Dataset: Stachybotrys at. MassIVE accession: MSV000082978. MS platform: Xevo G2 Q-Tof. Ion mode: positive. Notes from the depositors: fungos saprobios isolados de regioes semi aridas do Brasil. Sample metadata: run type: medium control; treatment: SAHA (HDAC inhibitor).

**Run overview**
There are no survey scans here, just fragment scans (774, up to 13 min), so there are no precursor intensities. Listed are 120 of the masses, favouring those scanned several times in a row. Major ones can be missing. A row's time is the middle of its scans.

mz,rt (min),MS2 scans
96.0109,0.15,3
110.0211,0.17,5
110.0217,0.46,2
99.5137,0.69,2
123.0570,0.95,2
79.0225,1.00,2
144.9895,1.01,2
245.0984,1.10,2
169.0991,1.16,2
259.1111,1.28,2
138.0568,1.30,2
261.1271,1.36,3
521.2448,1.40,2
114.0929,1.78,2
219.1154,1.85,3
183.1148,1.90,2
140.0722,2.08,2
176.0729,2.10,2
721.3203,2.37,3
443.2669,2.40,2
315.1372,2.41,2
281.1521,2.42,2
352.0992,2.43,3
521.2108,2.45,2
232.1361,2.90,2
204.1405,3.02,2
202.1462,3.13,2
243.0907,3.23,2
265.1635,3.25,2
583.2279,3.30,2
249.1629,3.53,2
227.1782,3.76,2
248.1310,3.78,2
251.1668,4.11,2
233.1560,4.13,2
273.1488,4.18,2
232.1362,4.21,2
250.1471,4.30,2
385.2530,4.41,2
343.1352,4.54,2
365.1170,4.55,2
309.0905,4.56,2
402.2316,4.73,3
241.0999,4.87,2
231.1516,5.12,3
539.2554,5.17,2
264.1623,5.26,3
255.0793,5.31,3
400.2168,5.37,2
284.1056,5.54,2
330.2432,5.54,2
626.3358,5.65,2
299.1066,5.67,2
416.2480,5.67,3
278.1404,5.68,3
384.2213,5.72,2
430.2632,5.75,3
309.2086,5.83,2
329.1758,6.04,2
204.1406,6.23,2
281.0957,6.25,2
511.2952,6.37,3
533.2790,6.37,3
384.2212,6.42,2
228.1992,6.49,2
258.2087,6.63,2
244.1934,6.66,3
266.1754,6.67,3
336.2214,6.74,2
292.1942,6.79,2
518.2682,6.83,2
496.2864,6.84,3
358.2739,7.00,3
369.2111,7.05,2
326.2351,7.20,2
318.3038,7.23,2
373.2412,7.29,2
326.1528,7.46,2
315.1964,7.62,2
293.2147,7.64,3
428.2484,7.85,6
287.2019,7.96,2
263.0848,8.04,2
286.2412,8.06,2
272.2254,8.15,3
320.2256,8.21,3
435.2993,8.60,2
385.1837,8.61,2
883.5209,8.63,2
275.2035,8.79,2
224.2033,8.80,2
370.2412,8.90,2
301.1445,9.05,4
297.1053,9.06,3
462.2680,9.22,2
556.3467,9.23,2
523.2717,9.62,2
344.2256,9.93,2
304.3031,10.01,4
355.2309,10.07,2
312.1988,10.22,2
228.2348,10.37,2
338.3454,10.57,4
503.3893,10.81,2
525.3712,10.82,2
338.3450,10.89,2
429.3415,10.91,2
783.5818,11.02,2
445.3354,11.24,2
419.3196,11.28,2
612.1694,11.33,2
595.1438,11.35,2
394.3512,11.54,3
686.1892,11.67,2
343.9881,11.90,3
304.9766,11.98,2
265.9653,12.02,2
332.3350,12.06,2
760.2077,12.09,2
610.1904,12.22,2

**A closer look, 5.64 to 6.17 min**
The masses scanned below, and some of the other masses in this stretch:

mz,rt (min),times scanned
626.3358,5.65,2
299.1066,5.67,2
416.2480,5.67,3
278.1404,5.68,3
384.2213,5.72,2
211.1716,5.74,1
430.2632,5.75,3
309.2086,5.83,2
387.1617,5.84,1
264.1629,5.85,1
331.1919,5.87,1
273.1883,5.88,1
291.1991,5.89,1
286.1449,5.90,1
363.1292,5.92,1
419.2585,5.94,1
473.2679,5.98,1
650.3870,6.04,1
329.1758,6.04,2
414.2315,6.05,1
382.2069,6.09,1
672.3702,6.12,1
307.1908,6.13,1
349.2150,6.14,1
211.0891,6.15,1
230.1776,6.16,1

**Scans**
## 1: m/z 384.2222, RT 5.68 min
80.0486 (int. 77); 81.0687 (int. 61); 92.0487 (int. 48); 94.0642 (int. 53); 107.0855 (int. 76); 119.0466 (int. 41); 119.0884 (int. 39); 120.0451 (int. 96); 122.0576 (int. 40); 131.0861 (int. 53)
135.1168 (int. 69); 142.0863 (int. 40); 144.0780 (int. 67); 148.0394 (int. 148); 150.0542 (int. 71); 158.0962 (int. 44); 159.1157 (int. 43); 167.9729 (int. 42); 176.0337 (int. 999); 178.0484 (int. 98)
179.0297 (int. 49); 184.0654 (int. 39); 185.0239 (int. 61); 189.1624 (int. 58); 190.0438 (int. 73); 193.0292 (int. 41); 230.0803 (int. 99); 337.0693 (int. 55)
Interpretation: Likely formula C23H29NO4 ([M+H]+, ion C23H30NO4+). A better scan would help confirm this.
Candidates, with the chance of each: CC1CCC2C(C)(C)C(O)CCC2(C)C12Cc1c(O)cc3c(c1O2)C=NC3=O as [M+H]+ (in silico), p=7% | Chartarlactam J, CC1CCC2C(C)(C)C(O)C(O)CC2(C)C12Cc1c(O)cc3c(c1O2)CN=C3O as [M+H-H2O]+, p=5% | not listed, p=88%
Peaks: 80.0486 C5H6N+ | 81.0687 C6H9+ | 92.0487 C6H6N+ | 94.0642 C6H8N+ | 107.0855 C8H11+ | 120.0451 C7H6NO+ | 131.0861 C10H11+ | 135.1168 C10H15+ | 148.0394 C8H6NO2+ | 150.0542 C8H8NO2+ | 158.0962 C11H12N+ | 159.1157 C12H15+ | 176.0337 C9H6NO3+ | 178.0484 C9H8NO3+ | 189.1624 C14H21+ | 230.0803 C13H12NO3+

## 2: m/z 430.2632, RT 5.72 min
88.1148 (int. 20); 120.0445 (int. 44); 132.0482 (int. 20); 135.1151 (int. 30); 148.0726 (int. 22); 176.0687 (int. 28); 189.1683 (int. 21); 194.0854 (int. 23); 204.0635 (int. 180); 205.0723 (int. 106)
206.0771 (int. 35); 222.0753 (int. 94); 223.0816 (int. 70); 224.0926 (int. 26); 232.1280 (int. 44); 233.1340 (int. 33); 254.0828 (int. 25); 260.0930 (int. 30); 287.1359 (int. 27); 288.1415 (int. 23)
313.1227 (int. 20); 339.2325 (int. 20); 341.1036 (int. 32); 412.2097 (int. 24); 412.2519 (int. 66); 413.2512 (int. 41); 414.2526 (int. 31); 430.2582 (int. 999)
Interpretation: The ion is C25H36NO5+. A better scan would help confirm this.

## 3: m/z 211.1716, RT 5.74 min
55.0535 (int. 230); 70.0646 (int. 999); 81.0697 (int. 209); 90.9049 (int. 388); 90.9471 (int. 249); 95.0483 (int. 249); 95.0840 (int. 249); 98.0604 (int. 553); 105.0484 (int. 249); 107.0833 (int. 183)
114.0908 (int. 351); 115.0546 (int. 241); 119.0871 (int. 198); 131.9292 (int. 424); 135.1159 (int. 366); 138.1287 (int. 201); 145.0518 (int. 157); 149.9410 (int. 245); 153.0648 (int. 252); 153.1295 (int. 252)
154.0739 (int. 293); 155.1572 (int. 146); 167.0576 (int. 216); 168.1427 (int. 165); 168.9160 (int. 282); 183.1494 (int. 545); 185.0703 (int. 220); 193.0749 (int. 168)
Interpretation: No annotation.

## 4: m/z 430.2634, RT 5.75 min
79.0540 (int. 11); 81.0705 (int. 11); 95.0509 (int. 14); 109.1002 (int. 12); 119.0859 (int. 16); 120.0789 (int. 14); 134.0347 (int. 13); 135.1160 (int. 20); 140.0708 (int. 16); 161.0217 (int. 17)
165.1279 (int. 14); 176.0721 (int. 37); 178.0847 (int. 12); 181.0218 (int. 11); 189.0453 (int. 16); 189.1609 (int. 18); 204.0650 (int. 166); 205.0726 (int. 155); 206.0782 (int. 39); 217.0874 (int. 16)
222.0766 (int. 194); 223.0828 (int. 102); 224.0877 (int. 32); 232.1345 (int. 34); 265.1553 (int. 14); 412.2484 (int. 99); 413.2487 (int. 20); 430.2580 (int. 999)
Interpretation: Likely Stachybotramide, CC1CCC2C(C)(C)C(O)CCC2(C)C12Cc1c(O)cc3c(c1O2)CN(CCO)C3=O or a close isomer (C25H35NO5, [M+H]+).
Candidates for C25H35NO5 [M+H]+, with the chance of each: Stachybotramide, CC1CCC2C(C)(C)C(O)CCC2(C)C12Cc1c(O)cc3c(c1O2)CN(CCO)C3=O, p=23% | Stachybotrin, CC1CCC2C(C)(C)C(O)CCC2(C)C12Cc1c(O)cc(C3=NCCO3)c(CO)c1O2, p=8% | Chartarlactam H, CC1CCC2C(C)(C)C(O)CCC2(C)C12Cc1c(O)cc3c(c1O2)C(=O)N(CCO)C3, p=5% | Spirodihydrobenzofuranlactam II, CC1CCC2C(C)(C)C(O)CCC2(C)C12Cc1c(cc3c(c1O)CN(CCO)C3=O)O2, p=5% | not listed, p=59%
Peaks: 79.0540 C6H7+ | 81.0705 C6H9+ | 109.1002 C8H13+ | 119.0859 C9H11+ | 135.1160 C10H15+ | 140.0708 C7H10NO2+ | 165.1279 C11H17O+ | 178.0847 C10H12NO2+ | 204.0650 C11H10NO3+ | 205.0726 C11H11NO3+• | 222.0766 C11H12NO4+ | 223.0828 C11H13NO4+• | 412.2484 C25H34NO4+ (loss of H2O) | 430.2580 C25H36NO5+ precursor

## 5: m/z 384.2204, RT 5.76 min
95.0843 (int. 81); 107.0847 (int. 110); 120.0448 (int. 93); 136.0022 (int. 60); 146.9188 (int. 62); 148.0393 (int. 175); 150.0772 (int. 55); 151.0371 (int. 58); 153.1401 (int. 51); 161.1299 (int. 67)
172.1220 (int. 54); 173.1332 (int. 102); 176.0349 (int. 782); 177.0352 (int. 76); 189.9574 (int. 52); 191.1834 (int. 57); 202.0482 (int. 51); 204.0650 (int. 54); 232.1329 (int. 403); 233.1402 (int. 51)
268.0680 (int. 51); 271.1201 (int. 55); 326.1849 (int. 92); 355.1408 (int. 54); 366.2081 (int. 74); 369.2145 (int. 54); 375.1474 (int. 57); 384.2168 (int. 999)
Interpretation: Best ion formula, uncertain: C23H30NO4+.
Peaks: 95.0843 C7H11+ | 107.0847 C8H11+ | 120.0448 C7H6NO+ | 148.0393 C8H6NO2+ | 173.1332 C13H17+ | 176.0349 C9H6NO3+ | 202.0482 C11H8NO3+ | 204.0650 C11H10NO3+ | 232.1329 C14H18NO2+ | 326.1849 C21H26O3+• | 366.2081 C23H28NO3+ (loss of H2O) | 384.2168 C23H30NO4+ precursor

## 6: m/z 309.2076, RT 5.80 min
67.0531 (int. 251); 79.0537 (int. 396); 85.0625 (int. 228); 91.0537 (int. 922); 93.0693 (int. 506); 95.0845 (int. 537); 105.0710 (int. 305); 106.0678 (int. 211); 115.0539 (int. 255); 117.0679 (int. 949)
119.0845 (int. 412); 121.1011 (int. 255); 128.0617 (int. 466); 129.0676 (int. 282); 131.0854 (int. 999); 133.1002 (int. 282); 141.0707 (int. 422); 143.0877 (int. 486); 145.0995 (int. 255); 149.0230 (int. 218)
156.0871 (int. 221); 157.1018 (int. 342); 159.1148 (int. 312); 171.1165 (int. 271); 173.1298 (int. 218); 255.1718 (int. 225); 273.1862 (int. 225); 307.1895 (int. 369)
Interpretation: Best ion formula, uncertain: C18H29O4+.

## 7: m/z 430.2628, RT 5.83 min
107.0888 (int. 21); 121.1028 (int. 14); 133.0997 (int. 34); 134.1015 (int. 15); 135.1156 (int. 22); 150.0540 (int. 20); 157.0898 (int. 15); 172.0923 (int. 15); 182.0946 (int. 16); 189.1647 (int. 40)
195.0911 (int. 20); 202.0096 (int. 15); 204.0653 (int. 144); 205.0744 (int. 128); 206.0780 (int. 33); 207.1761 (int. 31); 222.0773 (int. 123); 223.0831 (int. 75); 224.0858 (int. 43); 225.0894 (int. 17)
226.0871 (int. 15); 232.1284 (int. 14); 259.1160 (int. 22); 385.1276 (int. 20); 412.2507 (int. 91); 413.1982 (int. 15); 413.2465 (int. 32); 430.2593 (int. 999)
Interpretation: Best ion formula, uncertain: C25H36NO5+. A better scan would help confirm this.

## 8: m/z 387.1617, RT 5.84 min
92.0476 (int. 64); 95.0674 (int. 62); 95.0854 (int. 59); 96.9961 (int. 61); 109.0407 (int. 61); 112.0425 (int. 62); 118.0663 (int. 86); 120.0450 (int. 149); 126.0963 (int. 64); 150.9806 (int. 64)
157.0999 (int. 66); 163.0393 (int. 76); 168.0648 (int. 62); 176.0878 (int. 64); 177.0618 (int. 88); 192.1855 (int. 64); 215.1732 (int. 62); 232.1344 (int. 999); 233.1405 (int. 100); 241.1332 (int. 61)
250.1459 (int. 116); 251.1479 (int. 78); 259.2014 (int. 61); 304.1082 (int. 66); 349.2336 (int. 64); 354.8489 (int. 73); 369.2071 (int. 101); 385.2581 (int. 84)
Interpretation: Low-mass fragments fit 95.0854 C7H11+.

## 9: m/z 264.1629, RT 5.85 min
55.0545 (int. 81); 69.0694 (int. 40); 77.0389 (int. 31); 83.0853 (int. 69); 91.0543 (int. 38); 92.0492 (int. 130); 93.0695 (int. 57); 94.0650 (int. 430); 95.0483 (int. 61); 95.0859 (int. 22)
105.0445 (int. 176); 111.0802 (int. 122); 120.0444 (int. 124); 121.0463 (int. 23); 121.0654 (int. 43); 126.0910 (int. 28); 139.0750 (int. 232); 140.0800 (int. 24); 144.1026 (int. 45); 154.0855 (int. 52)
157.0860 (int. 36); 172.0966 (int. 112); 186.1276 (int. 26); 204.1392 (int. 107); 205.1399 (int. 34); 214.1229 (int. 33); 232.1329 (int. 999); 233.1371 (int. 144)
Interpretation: Likely formula C15H21NO3 ([M+H]+, ion C15H22NO3+). Class: Benzene and substituted derivatives.
Candidates for C15H21NO3 [M+H]+, with the chance of each: 9-anilino-9-oxononanoic acid, O=C(O)CCCCCCCC(=O)Nc1ccccc1, p=24% | methyl 8-anilino-8-oxooctanoate, COC(=O)CCCCCCC(=O)Nc1ccccc1, p=22% | not listed, p=54%
Peaks: 55.0545 C4H7+ | 83.0853 C6H11+ | 92.0492 C6H6N+ | 93.0695 C7H9+ | 94.0650 C6H8N+ | 95.0483 C6H7O+ | 111.0802 C7H11O+ | 120.0444 C7H6NO+ | 121.0654 C8H9O+ | 139.0750 C8H11O2+ | 144.1026 C7H14NO2+ | 154.0855 C8H12NO2+ | 172.0966 C8H14NO3+ (loss of C7H8) | 204.1392 C13H18NO+ (loss of C2H4O2) | 232.1329 C14H18NO2+ (loss of CH4O)

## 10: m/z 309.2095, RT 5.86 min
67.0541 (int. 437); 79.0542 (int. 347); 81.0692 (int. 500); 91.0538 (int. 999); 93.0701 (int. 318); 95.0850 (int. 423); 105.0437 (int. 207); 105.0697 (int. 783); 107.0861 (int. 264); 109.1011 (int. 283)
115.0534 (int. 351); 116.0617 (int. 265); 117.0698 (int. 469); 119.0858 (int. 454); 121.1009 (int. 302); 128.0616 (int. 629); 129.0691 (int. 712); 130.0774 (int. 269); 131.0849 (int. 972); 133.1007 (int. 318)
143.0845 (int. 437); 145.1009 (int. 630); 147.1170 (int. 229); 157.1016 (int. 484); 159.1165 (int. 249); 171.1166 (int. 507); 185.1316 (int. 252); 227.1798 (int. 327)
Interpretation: Best ion formula, uncertain: C18H29O4+.
Peaks: 67.0541 C5H7+ | 79.0542 C6H7+ | 81.0692 C6H9+ | 91.0538 C7H7+ | 93.0701 C7H9+ | 95.0850 C7H11+ | 105.0697 C8H9+ | 107.0861 C8H11+ | 109.1011 C8H13+ | 115.0534 C9H7+ | 116.0617 C9H8+• | 117.0698 C9H9+ | 119.0858 C9H11+ | 121.1009 C9H13+ | 128.0616 C10H8+• | 129.0691 C10H9+ | 130.0774 C10H10+• | 131.0849 C10H11+ | 133.1007 C10H13+ | 143.0845 C11H11+ | 145.1009 C11H13+ | 147.1170 C11H15+ | 157.1016 C12H13+ | 159.1165 C12H15+ | 227.1798 C17H23+

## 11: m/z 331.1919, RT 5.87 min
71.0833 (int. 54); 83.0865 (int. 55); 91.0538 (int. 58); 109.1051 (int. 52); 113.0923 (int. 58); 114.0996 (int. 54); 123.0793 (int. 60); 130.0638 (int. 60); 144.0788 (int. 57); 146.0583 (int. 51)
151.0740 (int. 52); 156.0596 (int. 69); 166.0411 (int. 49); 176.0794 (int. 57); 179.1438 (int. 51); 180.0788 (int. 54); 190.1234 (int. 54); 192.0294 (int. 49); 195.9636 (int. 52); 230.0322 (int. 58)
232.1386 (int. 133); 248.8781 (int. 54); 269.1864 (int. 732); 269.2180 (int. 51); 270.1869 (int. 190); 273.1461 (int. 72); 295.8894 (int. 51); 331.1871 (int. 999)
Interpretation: Best ion formula, uncertain: C18H28NaO4+. A better scan would help confirm this.
Candidates for C18H28O4 [M+Na]+, with the chance of each: 5-O-Methylembelin, CCCCCCCCCCCC1=C(O)C(=O)C=C(OC)C1=O, p=17% | 3-dodecyl-2,5-dihydroxycyclohexa-2,5-diene-1,4-dione, CCCCCCCCCCCCC1=C(O)C(=O)C=C(O)C1=O, p=4% | CC1C=CC2=CCCCC2C1CCC(O)CC(O)CC(=O)O, p=3% | not listed, p=76%
Peaks: 91.0538 C7H7+ | 123.0793 C8H11O+ | 151.0740 C9H11O2+ | 179.1438 C12H19O+ | 269.1864 C17H26NaO+ (loss of CH2O3) | 331.1871 C18H28NaO4+ precursor

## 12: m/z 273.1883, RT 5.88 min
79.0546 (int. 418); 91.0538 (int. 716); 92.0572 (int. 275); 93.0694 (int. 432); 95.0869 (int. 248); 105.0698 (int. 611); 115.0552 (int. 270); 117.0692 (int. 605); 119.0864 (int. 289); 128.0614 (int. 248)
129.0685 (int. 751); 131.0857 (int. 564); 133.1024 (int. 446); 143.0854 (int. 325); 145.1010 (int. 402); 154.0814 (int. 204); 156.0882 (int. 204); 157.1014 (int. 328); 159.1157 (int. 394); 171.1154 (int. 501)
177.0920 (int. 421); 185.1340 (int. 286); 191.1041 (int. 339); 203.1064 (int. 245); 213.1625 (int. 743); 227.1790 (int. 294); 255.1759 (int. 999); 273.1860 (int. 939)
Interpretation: The ion is C18H25O2+.
Peaks: 79.0546 C6H7+ | 91.0538 C7H7+ | 93.0694 C7H9+ | 105.0698 C8H9+ | 117.0692 C9H9+ | 128.0614 C10H8+• | 129.0685 C10H9+ | 131.0857 C10H11+ | 143.0854 C11H11+ | 145.1010 C11H13+ | 157.1014 C12H13+ | 159.1157 C12H15+ | 171.1154 C13H15+ | 203.1064 C13H15O2+ (loss of C5H10) | 213.1625 C16H21+ (loss of C2H4O2) | 227.1790 C17H23+ (loss of CH2O2) | 273.1860 C18H25O2+ precursor

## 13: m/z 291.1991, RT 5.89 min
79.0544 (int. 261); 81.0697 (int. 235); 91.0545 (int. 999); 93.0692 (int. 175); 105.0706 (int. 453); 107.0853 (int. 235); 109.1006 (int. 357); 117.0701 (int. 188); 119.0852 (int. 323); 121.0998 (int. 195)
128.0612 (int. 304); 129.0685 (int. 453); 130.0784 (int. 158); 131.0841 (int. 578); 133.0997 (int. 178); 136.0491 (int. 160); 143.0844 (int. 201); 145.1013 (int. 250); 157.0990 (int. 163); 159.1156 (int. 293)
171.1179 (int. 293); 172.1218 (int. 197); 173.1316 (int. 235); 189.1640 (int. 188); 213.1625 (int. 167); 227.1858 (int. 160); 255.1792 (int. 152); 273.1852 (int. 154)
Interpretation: The ion is C18H27O3+.
Peaks: 79.0544 C6H7+ | 81.0697 C6H9+ | 91.0545 C7H7+ | 93.0692 C7H9+ | 105.0706 C8H9+ | 107.0853 C8H11+ | 109.1006 C8H13+ | 117.0701 C9H9+ | 119.0852 C9H11+ | 121.0998 C9H13+ | 128.0612 C10H8+• | 130.0784 C10H10+• | 143.0844 C11H11+ | 145.1013 C11H13+ | 159.1156 C12H15+ | 173.1316 C13H17+ | 189.1640 C14H21+ | 213.1625 C16H21+ (loss of C2H6O3) | 273.1852 C18H25O2+ (loss of H2O)

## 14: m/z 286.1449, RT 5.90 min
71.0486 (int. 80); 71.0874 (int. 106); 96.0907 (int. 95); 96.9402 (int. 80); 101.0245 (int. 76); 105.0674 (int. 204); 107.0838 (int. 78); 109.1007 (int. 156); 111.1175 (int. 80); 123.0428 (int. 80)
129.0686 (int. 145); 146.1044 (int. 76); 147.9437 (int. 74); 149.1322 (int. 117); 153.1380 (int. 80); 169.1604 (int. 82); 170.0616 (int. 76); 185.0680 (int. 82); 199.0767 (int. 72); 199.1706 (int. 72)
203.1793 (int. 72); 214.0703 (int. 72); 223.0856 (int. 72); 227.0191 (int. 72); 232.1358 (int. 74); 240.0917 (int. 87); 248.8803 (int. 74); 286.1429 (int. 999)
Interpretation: Elutes with scan 9, and together they fit one molecule, C15H21NO3, as [M+H]+ there and [M+Na]+ here. The ion is then C15H21NNaO3+.

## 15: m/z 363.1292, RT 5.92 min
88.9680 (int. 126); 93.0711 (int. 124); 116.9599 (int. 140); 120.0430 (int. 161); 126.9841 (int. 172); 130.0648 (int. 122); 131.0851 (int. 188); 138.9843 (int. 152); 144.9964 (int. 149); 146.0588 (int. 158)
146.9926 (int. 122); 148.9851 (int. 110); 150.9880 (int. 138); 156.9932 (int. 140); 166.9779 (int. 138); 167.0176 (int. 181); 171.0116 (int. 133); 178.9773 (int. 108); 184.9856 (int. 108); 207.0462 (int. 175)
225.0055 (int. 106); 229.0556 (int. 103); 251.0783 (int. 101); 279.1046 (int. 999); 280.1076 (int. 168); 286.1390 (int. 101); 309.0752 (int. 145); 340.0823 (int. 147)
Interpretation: Low-mass fragments fit 131.0851 C10H11+, 130.0648 C9H8N+.

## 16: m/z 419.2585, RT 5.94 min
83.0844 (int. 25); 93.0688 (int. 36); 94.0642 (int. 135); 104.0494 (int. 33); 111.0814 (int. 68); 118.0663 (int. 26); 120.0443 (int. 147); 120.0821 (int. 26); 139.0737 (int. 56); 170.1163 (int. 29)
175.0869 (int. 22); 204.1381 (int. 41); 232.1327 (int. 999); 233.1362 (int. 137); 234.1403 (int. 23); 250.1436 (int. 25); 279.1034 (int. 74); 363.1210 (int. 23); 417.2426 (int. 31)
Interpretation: Best ion formula, uncertain: C23H35N2O5+.
Peaks: 94.0642 C6H8N+ | 120.0443 C7H6NO+ | 204.1381 C13H18NO+ | 232.1327 C14H18NO2+

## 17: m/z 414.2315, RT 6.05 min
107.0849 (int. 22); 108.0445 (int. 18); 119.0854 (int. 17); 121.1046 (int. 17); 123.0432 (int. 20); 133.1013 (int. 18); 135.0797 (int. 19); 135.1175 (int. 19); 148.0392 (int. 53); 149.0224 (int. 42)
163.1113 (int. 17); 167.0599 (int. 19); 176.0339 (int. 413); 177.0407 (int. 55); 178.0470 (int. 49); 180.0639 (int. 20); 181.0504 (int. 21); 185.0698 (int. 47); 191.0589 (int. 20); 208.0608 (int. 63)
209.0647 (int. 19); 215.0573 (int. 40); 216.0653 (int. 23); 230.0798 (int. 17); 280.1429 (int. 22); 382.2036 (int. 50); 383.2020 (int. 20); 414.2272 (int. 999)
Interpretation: Likely formula C24H31NO5 ([M+H]+, ion C24H32NO5+). Class: Isoindoles and derivatives.
Peaks: 107.0849 C8H11+ | 108.0445 C6H6NO+ | 119.0854 C9H11+ | 123.0432 C7H7O2+ | 133.1013 C10H13+ | 135.0797 C9H11O+ | 135.1175 C10H15+ | 148.0392 C8H6NO2+ | 149.0224 C8H5O3+ | 163.1113 C11H15O+ | 176.0339 C9H6NO3+ | 177.0407 C9H7NO3+• | 180.0639 C9H10NO3+ | 181.0504 C9H9O4+ | 208.0608 C10H10NO4+ | 216.0653 C12H10NO3+ | 230.0798 C13H12NO3+ | 414.2272 C24H32NO5+ precursor

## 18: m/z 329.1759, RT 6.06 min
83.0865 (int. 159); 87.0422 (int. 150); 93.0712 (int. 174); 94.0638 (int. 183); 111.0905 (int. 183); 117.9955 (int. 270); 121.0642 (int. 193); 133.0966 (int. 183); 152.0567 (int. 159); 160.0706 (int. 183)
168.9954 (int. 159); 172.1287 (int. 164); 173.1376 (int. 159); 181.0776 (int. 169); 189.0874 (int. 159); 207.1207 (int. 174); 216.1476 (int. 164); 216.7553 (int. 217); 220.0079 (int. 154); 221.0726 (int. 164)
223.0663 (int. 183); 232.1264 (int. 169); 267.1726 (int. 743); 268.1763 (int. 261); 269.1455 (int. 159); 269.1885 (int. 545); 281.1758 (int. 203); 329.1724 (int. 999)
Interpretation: Best ion formula, uncertain: C18H26NaO4+. This ion alone may not settle the call. Some main peaks are unassigned, so the spectrum may be mixed.

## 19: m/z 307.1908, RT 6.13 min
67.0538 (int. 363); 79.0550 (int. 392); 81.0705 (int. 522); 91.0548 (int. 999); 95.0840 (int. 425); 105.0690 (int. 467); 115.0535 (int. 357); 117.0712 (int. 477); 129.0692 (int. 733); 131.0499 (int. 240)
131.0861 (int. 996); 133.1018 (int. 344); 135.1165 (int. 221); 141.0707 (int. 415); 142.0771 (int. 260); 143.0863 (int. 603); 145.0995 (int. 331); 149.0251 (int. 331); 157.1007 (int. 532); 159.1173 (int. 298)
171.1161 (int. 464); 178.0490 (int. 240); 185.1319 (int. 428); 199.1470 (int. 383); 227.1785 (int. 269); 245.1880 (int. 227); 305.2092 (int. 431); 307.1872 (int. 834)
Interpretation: Best ion formula, uncertain: C16H28NaO4+.
Peaks: 67.0538 C5H7+ | 79.0550 C6H7+ | 81.0705 C6H9+ | 91.0548 C7H7+ | 105.0690 C8H9+ | 115.0535 C9H7+ | 129.0692 C10H9+ | 131.0499 C9H7O+ | 131.0861 C10H11+ | 133.1018 C10H13+ | 135.1165 C10H15+ | 142.0771 C11H10+• | 143.0863 C11H11+ | 157.1007 C12H13+ | 159.1173 C12H15+ | 171.1161 C13H15+ | 185.1319 C14H17+ | 199.1470 C15H19+ | 245.1880 C15H26NaO+ (loss of CH2O3) | 307.1872 C16H28NaO4+ precursor

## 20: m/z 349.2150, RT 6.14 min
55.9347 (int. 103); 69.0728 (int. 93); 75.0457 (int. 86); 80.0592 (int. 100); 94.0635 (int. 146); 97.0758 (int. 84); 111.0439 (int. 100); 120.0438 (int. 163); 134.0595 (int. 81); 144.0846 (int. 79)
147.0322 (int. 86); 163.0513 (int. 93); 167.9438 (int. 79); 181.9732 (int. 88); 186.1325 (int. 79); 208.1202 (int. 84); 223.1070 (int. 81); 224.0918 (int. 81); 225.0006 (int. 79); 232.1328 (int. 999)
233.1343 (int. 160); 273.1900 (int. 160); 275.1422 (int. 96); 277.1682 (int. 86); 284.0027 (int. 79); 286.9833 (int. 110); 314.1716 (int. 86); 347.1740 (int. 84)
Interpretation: Best ion formula, uncertain: C19H29N2O4+.
Peaks: 97.0758 C5H9N2+ | 111.0439 C6H7O2+ | 120.0438 C7H6NO+ | 134.0595 C8H8NO+ | 223.1070 C11H15N2O3+ | 224.0918 C11H14NO4+ | 232.1328 C14H18NO2+ | 277.1682 C19H21N2+

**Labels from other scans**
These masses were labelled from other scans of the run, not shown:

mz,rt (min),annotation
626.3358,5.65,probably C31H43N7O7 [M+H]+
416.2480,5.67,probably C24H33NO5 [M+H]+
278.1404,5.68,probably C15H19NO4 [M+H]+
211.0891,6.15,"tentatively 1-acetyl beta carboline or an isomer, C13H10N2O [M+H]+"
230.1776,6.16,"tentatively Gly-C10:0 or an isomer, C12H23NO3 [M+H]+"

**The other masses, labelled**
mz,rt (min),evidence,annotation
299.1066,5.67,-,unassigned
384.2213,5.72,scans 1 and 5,probably C23H29NO4 [M+H]+
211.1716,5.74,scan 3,unassigned
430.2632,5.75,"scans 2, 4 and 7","likely Stachybotramide or an isomer, C25H35NO5 [M+H]+"
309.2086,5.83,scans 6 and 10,tentatively C18H29O4+
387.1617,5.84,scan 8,unassigned
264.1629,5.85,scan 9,probably C15H21NO3 [M+H]+
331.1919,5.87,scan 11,tentatively C18H28NaO4+
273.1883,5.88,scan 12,C18H25O2+
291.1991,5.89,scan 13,C18H27O3+
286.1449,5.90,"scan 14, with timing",probably [M+Na]+ of the molecule that gives 264.1629 (C15H21NO3)
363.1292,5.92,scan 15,unassigned
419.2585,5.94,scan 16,tentatively C23H35N2O5+
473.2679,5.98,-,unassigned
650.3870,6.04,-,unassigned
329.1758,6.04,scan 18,tentatively C18H26NaO4+ (the spectrum may be mixed)
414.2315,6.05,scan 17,probably C24H31NO5 [M+H]+
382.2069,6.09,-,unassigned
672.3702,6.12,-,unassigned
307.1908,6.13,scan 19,tentatively C16H28NaO4+
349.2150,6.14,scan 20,tentatively C19H29N2O4+

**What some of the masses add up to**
- At 5.85 min, 2 masses probably come from one molecule, C15H21NO3: 264.1629 [M+H]+ and 286.1449 [M+Na]+.